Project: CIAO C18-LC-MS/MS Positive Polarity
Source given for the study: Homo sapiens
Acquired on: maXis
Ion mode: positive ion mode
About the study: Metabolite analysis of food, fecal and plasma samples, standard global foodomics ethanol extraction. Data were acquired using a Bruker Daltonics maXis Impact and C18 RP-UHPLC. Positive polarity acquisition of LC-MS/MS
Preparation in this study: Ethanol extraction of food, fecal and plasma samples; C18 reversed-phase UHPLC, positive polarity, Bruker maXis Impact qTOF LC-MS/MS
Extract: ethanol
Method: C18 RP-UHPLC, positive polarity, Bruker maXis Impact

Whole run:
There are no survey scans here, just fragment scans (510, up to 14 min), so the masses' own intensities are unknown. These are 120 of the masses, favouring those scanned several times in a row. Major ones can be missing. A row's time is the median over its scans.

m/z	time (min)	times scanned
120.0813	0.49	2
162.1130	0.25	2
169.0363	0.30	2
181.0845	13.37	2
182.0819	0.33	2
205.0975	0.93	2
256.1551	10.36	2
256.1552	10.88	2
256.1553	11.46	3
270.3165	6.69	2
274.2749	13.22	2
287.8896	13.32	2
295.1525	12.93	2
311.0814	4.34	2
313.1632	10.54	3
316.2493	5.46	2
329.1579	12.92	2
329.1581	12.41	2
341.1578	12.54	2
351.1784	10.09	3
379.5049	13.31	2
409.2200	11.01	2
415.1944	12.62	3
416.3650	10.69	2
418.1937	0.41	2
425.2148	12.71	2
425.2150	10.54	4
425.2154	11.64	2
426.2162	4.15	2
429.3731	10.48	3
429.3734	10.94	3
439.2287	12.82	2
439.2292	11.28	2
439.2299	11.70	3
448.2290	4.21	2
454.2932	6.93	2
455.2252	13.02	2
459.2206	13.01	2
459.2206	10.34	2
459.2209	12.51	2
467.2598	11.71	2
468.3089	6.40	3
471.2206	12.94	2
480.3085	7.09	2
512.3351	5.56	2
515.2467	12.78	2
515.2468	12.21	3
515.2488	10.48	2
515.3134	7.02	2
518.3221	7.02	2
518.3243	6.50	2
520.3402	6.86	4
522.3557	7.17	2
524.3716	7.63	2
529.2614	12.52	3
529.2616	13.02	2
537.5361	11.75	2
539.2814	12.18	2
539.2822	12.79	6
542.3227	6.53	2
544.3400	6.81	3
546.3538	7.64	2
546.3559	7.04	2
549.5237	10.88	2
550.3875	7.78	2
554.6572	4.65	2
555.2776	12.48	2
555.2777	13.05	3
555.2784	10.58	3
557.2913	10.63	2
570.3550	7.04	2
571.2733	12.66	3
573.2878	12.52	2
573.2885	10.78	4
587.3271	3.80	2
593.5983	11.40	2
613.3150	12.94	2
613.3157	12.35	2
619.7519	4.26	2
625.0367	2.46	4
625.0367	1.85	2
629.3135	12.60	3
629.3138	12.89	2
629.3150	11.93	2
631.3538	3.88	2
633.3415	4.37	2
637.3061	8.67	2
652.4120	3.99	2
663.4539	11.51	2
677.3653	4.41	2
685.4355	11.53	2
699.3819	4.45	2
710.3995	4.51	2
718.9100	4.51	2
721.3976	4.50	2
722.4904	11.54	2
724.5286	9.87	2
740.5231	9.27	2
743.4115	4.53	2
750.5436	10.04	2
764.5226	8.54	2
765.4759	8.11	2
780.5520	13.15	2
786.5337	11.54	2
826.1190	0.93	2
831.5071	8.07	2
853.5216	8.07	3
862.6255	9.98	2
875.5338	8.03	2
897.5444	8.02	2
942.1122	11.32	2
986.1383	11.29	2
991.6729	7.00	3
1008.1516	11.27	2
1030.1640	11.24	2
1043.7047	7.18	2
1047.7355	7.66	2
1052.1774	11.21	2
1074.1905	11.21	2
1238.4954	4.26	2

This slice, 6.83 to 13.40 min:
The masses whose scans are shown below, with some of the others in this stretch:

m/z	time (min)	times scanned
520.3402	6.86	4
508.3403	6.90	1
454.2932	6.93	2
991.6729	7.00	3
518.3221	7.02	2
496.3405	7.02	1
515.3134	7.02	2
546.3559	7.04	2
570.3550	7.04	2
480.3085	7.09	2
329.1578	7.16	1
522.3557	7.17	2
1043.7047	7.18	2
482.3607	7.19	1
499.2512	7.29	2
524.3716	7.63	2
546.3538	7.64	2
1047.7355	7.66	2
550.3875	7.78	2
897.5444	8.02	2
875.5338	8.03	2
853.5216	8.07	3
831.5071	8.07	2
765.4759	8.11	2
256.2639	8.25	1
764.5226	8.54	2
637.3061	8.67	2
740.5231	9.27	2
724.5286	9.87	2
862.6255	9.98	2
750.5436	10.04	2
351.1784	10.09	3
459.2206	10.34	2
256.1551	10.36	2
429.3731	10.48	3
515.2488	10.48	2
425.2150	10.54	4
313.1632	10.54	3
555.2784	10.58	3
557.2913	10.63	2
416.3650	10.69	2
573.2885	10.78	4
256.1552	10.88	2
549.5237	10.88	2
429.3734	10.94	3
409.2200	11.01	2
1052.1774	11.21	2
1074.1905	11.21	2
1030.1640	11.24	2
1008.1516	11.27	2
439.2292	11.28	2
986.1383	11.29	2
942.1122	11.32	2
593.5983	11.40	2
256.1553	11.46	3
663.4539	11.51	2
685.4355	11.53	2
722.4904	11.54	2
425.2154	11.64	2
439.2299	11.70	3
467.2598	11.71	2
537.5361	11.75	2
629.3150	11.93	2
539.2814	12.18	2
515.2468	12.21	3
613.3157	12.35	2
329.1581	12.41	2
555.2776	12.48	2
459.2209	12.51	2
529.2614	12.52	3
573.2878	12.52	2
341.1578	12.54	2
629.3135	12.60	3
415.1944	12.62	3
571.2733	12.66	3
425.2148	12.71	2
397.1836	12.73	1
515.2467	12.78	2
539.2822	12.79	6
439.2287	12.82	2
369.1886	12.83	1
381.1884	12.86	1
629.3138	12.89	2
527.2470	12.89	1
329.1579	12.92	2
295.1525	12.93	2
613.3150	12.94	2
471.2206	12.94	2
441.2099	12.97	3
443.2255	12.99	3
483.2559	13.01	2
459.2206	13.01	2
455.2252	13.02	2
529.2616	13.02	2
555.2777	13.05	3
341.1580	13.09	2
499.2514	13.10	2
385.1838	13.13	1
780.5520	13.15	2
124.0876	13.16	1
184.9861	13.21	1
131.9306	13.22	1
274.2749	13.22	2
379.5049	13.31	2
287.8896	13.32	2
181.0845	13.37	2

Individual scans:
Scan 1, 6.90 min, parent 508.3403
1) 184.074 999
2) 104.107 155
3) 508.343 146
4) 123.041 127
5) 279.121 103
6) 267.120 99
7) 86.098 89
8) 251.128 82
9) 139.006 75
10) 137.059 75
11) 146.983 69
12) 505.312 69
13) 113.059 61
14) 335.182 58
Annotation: Probably LPC 17:1, C25H50NO7P, as [M+H]+.
Peaks:
m/z 86.098 C5H12N+
m/z 104.107 C5H14NO+
m/z 184.074 C5H15NO4P+
m/z 508.343 C25H51NO7P+ precursor

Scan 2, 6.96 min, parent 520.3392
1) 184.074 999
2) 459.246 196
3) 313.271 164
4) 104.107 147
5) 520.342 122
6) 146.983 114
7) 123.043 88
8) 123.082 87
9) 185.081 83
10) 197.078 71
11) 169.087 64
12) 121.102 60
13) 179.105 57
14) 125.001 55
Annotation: A weak lead: LPC 18:2, C26H50NO7P, [M+H]+.
Peaks:
m/z 104.107 C5H14NO+
m/z 121.102 C9H13+
m/z 125.001 C2H6O4P+
m/z 169.087 C9H13O3+
m/z 184.074 C5H15NO4P+
m/z 520.342 C26H51NO7P+ precursor

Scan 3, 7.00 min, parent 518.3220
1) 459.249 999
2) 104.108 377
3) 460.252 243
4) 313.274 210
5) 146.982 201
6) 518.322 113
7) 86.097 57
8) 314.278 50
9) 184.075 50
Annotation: The ion is C24H50NNaO7P+.

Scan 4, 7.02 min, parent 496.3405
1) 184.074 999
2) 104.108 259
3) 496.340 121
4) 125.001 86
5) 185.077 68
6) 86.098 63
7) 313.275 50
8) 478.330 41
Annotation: Lipid: LPC 16:0 (C24H50NO7P, [M+H]+).
Peaks:
m/z 86.098 C5H12N+
m/z 104.108 C5H14NO+
m/z 125.001 C2H6O4P+
m/z 184.074 C5H15NO4P+
m/z 313.275 C19H37O3+
m/z 478.330 C24H49NO6P+ loss of H2O
m/z 496.340 C24H51NO7P+ precursor

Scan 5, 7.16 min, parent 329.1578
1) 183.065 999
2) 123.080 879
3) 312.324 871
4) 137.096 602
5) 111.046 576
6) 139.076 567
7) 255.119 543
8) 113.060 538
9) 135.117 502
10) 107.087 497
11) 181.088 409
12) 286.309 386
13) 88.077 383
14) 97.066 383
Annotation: Fragments with one fitting formula: 113.060 C6H9O2+, 107.087 C8H11+, 97.066 C6H9O+.

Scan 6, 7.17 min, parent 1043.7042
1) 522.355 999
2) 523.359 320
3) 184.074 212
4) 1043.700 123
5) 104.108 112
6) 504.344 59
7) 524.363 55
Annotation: The ion is C52H105N2O14P2+. Some main peaks are unassigned, so the spectrum may be mixed.

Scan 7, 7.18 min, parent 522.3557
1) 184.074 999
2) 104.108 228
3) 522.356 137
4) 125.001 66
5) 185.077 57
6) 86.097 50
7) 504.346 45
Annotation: Lipid: LPC 18:1 (C26H52NO7P, [M+H]+).
Peaks:
m/z 86.097 C5H12N+
m/z 104.108 C5H14NO+
m/z 125.001 C2H6O4P+
m/z 184.074 C5H15NO4P+
m/z 522.356 C26H53NO7P+ precursor

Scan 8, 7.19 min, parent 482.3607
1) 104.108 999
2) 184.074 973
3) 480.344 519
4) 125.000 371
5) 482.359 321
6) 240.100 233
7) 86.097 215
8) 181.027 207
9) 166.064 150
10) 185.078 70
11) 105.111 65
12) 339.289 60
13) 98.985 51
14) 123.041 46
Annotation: Probably LPC O-16:0, C24H52NO6P, as [M+H]+.
Peaks:
m/z 86.097 C5H12N+
m/z 98.985 H4O4P+
m/z 104.108 C5H14NO+
m/z 125.000 C2H6O4P+
m/z 166.064 C5H13NO3P+
m/z 181.027 C5H10O5P+
m/z 184.074 C5H15NO4P+
m/z 482.359 C24H53NO6P+ precursor

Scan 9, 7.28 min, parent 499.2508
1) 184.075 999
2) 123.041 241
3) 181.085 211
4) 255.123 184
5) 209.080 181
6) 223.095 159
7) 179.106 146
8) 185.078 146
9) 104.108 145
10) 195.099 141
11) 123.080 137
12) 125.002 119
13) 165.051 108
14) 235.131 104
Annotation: Fragments with one fitting formula: 104.108 C5H14NO+.

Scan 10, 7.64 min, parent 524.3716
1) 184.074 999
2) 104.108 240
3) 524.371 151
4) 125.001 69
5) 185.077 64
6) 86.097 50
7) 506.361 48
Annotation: Lipid: LPC 18:0 (C26H54NO7P, [M+H]+).
Peaks:
m/z 86.097 C5H12N+
m/z 104.108 C5H14NO+
m/z 125.001 C2H6O4P+
m/z 184.074 C5H15NO4P+
m/z 524.371 C26H55NO7P+ precursor

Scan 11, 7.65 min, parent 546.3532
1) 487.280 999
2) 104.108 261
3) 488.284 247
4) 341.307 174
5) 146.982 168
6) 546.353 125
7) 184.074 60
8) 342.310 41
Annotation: Appears at about the same time as scan 10, and the two masses fit one molecule, C26H54NO7P, as [M+H]+ there and [M+Na]+ here. A weak lead: LPC 18:0, C26H54NO7P, [M+Na]+.

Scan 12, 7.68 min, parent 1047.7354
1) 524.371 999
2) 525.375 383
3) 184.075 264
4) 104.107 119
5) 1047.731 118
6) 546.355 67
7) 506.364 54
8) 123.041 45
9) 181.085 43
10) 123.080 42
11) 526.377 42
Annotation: Appears at about the same time as scan 10, and the two masses fit one molecule, C26H54NO7P, as [M+H]+ there and [2M+H]+ here. That would make the ion C52H109N2O14P2+.

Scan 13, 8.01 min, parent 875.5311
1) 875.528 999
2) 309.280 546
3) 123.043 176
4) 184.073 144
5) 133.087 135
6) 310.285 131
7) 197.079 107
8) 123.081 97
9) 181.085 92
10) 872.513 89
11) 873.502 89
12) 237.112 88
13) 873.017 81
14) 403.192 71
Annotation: Fragments with one fitting formula: 133.087 C6H13O3+.

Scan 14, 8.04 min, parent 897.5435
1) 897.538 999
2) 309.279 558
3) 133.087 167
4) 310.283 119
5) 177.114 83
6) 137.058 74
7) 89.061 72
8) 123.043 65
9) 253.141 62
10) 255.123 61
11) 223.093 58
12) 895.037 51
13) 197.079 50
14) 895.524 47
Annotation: Fragments with one fitting formula: 133.087 C6H13O3+, 89.061 C4H9O2+.

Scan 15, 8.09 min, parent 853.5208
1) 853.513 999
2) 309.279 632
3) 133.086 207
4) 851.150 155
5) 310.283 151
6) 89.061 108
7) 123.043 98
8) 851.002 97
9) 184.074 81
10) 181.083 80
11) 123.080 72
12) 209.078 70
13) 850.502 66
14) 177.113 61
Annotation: Fragments with one fitting formula: 89.061 C4H9O2+.

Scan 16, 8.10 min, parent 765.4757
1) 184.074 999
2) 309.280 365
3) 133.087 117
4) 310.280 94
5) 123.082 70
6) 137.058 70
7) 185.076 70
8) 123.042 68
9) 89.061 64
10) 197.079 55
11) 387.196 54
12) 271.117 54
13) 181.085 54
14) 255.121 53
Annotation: Fragments with one fitting formula: 133.087 C6H13O3+, 89.061 C4H9O2+.

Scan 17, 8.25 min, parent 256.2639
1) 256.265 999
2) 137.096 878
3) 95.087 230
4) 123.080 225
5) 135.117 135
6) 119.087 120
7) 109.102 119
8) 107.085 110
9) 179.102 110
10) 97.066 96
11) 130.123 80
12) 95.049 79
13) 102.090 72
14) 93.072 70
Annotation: Tentative composition C16H34NO+.

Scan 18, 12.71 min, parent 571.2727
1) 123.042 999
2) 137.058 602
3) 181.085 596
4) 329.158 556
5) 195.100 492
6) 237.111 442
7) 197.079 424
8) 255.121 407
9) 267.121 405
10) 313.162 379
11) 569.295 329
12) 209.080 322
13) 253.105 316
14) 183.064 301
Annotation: No confident match or formula.

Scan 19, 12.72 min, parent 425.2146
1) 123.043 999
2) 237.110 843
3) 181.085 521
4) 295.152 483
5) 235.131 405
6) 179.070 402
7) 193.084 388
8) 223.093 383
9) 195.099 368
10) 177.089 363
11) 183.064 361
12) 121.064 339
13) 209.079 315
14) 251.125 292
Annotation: Ion C20H34NaO8+, likely [M+Na]+ of C20H34O8; structure open.
Peaks:
m/z 121.064 C6H10NaO+
m/z 179.070 C8H12NaO3+
m/z 183.064 C7H12NaO4+
m/z 193.084 C9H14NaO3+
m/z 235.131 C12H20NaO3+

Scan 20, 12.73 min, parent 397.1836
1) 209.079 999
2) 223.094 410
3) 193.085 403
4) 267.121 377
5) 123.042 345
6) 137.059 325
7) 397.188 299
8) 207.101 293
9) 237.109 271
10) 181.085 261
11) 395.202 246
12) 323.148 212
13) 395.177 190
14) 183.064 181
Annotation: Ion C18H30NaO8+, likely [M+Na]+ of C18H30O8; structure open. A better scan would help confirm this.
Peaks:
m/z 183.064 C7H12NaO4+
m/z 193.085 C9H14NaO3+
m/z 207.101 C10H16NaO3+
m/z 267.121 C12H20NaO5+
m/z 323.148 C15H24NaO6+ loss of C3H6O2
m/z 397.188 C18H30NaO8+ precursor

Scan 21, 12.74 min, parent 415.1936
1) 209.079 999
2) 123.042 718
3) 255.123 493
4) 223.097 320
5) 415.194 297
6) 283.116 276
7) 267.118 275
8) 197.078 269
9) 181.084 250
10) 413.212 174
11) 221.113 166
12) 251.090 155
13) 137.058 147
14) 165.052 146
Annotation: Tentative composition C18H32NaO9+. Another ion of the same compound would help confirm this.
Peaks:
m/z 223.097 C12H15O4+
m/z 251.090 C11H16NaO5+
m/z 283.116 C12H20NaO6+
m/z 415.194 C18H32NaO9+ precursor

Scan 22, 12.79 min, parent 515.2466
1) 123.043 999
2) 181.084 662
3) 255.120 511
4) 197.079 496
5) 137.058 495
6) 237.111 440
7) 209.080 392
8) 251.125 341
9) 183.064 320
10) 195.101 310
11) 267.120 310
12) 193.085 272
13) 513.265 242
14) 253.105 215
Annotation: Tentative composition C21H35N6O9+. The call may need more than this one scan.
Peaks:
m/z 193.085 C7H9N6O+
m/z 251.125 C9H19N2O6+
m/z 253.105 C8H17N2O7+
m/z 267.120 C9H19N2O7+

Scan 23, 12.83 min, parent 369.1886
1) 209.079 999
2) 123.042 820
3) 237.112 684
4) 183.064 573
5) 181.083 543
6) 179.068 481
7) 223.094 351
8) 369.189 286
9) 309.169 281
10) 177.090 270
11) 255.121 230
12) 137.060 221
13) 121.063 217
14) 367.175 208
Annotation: Tentative composition C17H30NaO7+. Another ion of the same compound would help confirm this.
Peaks:
m/z 121.063 C6H10NaO+
m/z 177.090 C9H14NaO2+
m/z 179.068 C8H12NaO3+
m/z 183.064 C7H12NaO4+
m/z 309.169 C15H26NaO5+ loss of C2H4O2
m/z 369.189 C17H30NaO7+ precursor

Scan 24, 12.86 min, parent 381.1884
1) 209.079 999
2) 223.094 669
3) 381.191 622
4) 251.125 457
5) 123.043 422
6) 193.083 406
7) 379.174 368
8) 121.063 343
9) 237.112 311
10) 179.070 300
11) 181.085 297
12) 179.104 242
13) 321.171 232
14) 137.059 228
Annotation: Tentative composition C18H30NaO7+.

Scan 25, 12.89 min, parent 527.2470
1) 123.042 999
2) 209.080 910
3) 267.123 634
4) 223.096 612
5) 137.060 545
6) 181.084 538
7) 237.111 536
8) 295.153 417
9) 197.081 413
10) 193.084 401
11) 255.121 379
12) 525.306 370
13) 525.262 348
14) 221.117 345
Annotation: Tentative composition C24H40NaO11+. The call may need more than this one scan.
Peaks:
m/z 193.084 C9H14NaO3+
m/z 223.096 C10H16NaO4+
m/z 267.123 C12H20NaO5+
m/z 295.153 C14H24NaO5+

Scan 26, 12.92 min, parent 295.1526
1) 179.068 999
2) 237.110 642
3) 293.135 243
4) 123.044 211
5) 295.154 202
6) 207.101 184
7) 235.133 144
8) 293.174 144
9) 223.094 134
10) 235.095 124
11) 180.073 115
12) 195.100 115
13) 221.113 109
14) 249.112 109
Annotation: Tentative composition C14H24NaO5+.
Possible structures for C14H24O5 [M+Na]+ (probability):
16% 1,2-bis[(4S)-2,2-dimethyl-1,3-dioxolan-4-yl]but-3-en-2-ol, C=CC(O)(CC1COC(C)(C)O1)C1COC(C)(C)O1
84% none of these
Peaks:
m/z 179.068 C8H12NaO3+
m/z 207.101 C10H16NaO3+ loss of C4H8O2
m/z 235.095 C11H16NaO4+ loss of C3H8O
m/z 235.133 C12H20NaO3+ loss of C2H4O2
m/z 249.112 C12H18NaO4+ loss of C2H6O
m/z 295.154 C14H24NaO5+ precursor

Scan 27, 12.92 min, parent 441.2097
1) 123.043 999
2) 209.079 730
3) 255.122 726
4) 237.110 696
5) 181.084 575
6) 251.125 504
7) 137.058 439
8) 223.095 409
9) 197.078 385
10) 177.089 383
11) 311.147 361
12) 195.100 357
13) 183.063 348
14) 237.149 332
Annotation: No annotation.

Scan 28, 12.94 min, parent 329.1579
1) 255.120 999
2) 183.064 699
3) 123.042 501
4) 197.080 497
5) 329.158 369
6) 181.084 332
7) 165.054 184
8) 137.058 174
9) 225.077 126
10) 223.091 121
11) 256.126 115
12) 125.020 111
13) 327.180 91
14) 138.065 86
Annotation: Ion C14H26NaO7+, likely [M+Na]+ of C14H26O7; structure open. A better scan would help confirm this.
Peaks:
m/z 165.054 C7H10NaO3+
m/z 183.064 C7H12NaO4+
m/z 329.158 C14H26NaO7+ precursor

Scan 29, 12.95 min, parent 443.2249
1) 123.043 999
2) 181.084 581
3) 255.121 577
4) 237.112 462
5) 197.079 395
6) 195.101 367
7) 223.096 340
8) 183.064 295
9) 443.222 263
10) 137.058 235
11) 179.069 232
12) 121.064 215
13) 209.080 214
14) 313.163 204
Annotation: Tentative composition C20H36NaO9+. Another ion of the same compound would help confirm this.
Peaks:
m/z 179.069 C8H12NaO3+
m/z 183.064 C7H12NaO4+
m/z 223.096 C10H16NaO4+
m/z 313.163 C14H26NaO6+

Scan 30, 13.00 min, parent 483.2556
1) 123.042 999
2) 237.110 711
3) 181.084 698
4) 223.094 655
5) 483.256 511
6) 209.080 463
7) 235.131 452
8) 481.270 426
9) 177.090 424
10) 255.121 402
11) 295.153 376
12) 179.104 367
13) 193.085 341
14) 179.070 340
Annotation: No annotation.

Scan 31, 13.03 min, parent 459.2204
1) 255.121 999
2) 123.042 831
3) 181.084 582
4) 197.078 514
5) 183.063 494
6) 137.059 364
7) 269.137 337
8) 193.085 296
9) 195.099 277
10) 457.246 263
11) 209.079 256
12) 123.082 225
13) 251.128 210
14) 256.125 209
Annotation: Reads as magnesium adduct ion (MgC16H38N3O8Cl+). A better scan would help confirm this.

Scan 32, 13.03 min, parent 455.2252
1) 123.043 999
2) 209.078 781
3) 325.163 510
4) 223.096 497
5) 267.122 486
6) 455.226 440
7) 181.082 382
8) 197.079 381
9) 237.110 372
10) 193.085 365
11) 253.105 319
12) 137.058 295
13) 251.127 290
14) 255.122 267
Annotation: Ion C21H36NaO9+, likely [M+Na]+ of C21H36O9; structure open. A better scan would help confirm this.
Peaks:
m/z 193.085 C9H14NaO3+
m/z 251.127 C12H20NaO4+
m/z 253.105 C11H18NaO5+
m/z 267.122 C12H20NaO5+
m/z 325.163 C15H26NaO6+

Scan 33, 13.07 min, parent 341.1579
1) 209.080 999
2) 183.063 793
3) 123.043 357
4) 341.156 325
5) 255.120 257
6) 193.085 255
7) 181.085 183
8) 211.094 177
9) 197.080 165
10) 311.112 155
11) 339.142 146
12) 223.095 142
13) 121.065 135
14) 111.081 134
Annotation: Tentative composition C15H26NaO7+. Another ion of the same compound would help confirm this.
Peaks:
m/z 111.081 C7H11O+
m/z 121.065 C8H9O+
m/z 183.063 C7H12NaO4+
m/z 193.085 C9H14NaO3+
m/z 223.095 C10H16NaO4+
m/z 311.112 C13H20NaO7+ loss of C2H6
m/z 341.156 C15H26NaO7+ precursor

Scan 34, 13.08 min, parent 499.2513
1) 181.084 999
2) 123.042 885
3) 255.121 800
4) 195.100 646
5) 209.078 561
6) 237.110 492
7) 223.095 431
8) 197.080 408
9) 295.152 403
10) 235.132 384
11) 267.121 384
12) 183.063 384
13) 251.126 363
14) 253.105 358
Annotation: Tentative composition C23H40NaO10+. A better scan would help confirm this.
Peaks:
m/z 223.095 C10H16NaO4+
m/z 235.132 C12H20NaO3+
m/z 253.105 C11H18NaO5+
m/z 295.152 C14H24NaO5+

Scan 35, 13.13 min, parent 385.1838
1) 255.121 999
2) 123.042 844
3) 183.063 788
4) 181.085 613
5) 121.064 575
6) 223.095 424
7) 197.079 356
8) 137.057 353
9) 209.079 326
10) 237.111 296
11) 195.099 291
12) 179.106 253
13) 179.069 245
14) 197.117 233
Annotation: Tentative composition C17H30NaO8+.
Peaks:
m/z 179.069 C8H12NaO3+
m/z 179.106 C9H16NaO2+
m/z 183.063 C7H12NaO4+
m/z 197.117 C9H18NaO3+
m/z 223.095 C10H16NaO4+

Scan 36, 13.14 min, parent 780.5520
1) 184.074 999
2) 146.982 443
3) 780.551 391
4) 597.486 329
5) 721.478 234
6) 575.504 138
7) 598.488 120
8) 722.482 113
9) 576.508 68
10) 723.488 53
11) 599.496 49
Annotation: Tentative composition C42H80NNaO8P+.
Peaks:
m/z 146.982 C2H5NaO4P+
m/z 575.504 C35H68NaO4+
m/z 780.551 C42H80NNaO8P+ precursor

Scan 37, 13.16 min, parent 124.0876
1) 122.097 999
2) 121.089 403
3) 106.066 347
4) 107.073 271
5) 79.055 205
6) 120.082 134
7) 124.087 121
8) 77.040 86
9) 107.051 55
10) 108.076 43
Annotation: The ion is C6H10N3+. Possibly formed in the source. Some main peaks are unassigned, so the spectrum may be mixed.

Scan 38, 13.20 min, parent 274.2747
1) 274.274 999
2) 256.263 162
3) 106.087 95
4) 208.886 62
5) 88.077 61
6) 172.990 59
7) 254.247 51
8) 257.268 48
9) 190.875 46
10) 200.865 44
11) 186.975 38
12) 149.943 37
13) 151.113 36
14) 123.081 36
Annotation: Tentative composition C16H36NO2+.

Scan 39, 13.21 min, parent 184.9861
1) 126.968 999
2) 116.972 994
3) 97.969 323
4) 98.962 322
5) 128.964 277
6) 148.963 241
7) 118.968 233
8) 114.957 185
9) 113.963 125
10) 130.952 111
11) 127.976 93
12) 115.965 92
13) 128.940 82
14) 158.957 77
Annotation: Likely inorganic or metal-containing ion.

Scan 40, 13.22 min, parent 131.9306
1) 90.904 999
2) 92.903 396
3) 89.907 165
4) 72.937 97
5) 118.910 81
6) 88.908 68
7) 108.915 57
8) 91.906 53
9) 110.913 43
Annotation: Likely inorganic or metal-containing ion.

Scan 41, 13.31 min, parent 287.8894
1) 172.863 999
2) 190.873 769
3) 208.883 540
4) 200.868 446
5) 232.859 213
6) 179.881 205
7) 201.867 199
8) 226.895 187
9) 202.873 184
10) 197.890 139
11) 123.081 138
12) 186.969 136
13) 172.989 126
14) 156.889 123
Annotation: Likely inorganic or metal-containing ion.

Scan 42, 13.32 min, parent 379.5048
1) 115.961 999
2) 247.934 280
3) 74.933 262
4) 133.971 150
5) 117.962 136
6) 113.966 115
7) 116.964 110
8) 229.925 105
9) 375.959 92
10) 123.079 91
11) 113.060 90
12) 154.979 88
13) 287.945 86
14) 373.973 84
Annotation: Likely inorganic or metal-containing ion.

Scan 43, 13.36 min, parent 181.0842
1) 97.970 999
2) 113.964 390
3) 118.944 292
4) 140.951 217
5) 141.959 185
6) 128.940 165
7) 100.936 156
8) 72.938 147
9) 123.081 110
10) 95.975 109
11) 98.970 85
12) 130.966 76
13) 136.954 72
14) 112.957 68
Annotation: Likely inorganic or metal-containing ion.

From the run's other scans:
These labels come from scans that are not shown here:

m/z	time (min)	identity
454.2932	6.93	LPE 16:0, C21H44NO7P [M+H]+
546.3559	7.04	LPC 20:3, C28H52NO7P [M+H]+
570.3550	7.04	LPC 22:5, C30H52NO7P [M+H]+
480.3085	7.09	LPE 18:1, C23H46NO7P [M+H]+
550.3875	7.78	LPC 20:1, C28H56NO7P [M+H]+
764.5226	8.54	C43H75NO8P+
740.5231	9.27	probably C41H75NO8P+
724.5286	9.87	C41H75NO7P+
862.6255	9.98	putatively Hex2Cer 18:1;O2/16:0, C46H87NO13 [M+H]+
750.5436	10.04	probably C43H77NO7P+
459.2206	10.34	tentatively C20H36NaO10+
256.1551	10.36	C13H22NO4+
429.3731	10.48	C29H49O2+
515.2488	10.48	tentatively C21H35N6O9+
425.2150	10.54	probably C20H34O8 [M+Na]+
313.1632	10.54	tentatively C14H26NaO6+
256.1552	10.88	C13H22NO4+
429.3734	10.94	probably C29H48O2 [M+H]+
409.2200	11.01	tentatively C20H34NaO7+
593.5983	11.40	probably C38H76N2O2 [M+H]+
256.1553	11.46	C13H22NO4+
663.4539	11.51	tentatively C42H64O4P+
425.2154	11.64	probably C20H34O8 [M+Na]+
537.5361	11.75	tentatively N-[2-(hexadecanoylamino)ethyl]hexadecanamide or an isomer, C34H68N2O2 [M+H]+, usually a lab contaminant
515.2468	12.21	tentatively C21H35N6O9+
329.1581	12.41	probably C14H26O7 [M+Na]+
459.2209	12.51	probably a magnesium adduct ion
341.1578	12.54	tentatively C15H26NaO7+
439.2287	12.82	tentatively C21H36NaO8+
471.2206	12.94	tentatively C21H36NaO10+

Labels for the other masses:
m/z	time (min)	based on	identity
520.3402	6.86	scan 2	tentatively LPC 18:2, C26H50NO7P [M+H]+
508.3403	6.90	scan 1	likely LPC 17:1, C25H50NO7P [M+H]+
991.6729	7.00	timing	probably [2M+H]+ of the molecule that gives 496.3405 (LPC 16:0)
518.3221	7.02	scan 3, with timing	probably [M+Na]+ of the molecule that gives 496.3405 (LPC 16:0)
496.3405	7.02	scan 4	LPC 16:0, C24H50NO7P [M+H]+
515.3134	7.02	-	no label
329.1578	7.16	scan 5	no label
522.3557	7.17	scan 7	LPC 18:1, C26H52NO7P [M+H]+
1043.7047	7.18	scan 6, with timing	probably [2M+H]+ of the molecule that gives 522.3557 (LPC 18:1)
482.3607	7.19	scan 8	likely LPC O-16:0, C24H52NO6P [M+H]+
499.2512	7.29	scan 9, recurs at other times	no label (perhaps background, or a peak's tail)
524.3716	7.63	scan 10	LPC 18:0, C26H54NO7P [M+H]+
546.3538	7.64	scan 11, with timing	probably [M+Na]+ of the molecule that gives 524.3716 (LPC 18:0)
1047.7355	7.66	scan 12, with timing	probably [2M+H]+ of the molecule that gives 524.3716 (LPC 18:0)
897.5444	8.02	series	probably a PEG-type polymer or detergent, one of a series with steps of C2H4O
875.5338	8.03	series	probably a PEG-type polymer or detergent, one of a series with steps of C2H4O
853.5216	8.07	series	probably a PEG-type polymer or detergent, one of a series with steps of C2H4O
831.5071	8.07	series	probably a PEG-type polymer or detergent, one of a series with steps of C2H4O
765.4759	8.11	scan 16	no label
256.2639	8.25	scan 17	tentatively C16H34NO+
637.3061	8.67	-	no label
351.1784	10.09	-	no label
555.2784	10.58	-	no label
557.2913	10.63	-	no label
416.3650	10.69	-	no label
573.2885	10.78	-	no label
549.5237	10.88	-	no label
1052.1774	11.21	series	probably a PEG-type polymer or detergent, one of a series with steps of C2H4O
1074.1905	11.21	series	probably a PEG-type polymer or detergent, one of a series with steps of C2H4O
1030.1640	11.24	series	probably a PEG-type polymer or detergent, one of a series with steps of C2H4O
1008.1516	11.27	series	probably a PEG-type polymer or detergent, one of a series with steps of C2H4O
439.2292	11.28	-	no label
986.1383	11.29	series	probably a PEG-type polymer or detergent, one of a series with steps of C2H4O
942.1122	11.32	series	probably a PEG-type polymer or detergent, one of a series with steps of C2H4O
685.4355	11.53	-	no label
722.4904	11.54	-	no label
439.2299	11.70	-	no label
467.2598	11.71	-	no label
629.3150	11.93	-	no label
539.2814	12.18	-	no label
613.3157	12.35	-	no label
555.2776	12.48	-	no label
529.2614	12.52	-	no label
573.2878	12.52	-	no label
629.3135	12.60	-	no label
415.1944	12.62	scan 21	tentatively C18H32NaO9+
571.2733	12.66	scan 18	no label
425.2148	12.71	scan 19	probably C20H34O8 [M+Na]+
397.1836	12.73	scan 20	probably C18H30O8 [M+Na]+
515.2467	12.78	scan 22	tentatively C21H35N6O9+
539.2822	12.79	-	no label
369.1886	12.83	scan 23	tentatively C17H30NaO7+
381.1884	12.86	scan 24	tentatively C18H30NaO7+
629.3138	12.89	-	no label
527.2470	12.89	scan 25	tentatively C24H40NaO11+
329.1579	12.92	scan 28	probably C14H26O7 [M+Na]+
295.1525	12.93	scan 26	tentatively C14H24NaO5+
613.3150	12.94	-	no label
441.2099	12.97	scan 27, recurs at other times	no label (perhaps background, or a peak's tail)
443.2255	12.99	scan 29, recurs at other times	tentatively C20H36NaO9+ (perhaps background, or a peak's tail)
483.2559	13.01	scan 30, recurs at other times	no label (perhaps background, or a peak's tail)
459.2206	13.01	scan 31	probably a magnesium adduct ion
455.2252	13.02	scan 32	probably C21H36O9 [M+Na]+
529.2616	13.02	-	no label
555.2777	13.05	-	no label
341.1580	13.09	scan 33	tentatively C15H26NaO7+
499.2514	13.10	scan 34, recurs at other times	tentatively C23H40NaO10+ (perhaps background, or a peak's tail)
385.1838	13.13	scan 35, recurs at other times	tentatively C17H30NaO8+ (perhaps background, or a peak's tail)
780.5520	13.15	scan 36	tentatively C42H80NNaO8P+
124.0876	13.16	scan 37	probably C6H10N3+ (the spectrum may be mixed)
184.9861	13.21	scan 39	probably an inorganic or metal-containing ion
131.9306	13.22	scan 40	probably an inorganic or metal-containing ion
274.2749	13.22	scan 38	tentatively C16H36NO2+
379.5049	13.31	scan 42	probably an inorganic or metal-containing ion
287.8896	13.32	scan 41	probably an inorganic or metal-containing ion
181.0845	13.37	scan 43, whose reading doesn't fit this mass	no label

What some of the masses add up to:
- At 7.02 min, 3 masses probably come from one molecule, LPC 16:0 (C24H50NO7P): 496.3405 [M+H]+, 518.3221 [M+Na]+ and 991.6729 [2M+H]+.
- At 7.17 min, 2 masses probably come from one molecule, LPC 18:1 (C26H52NO7P): 522.3557 [M+H]+ and 1043.7047 [2M+H]+.
- At 7.63 min, 3 masses probably come from one molecule, LPC 18:0 (C26H54NO7P): 524.3716 [M+H]+, 546.3538 [M+Na]+ and 1047.7355 [2M+H]+.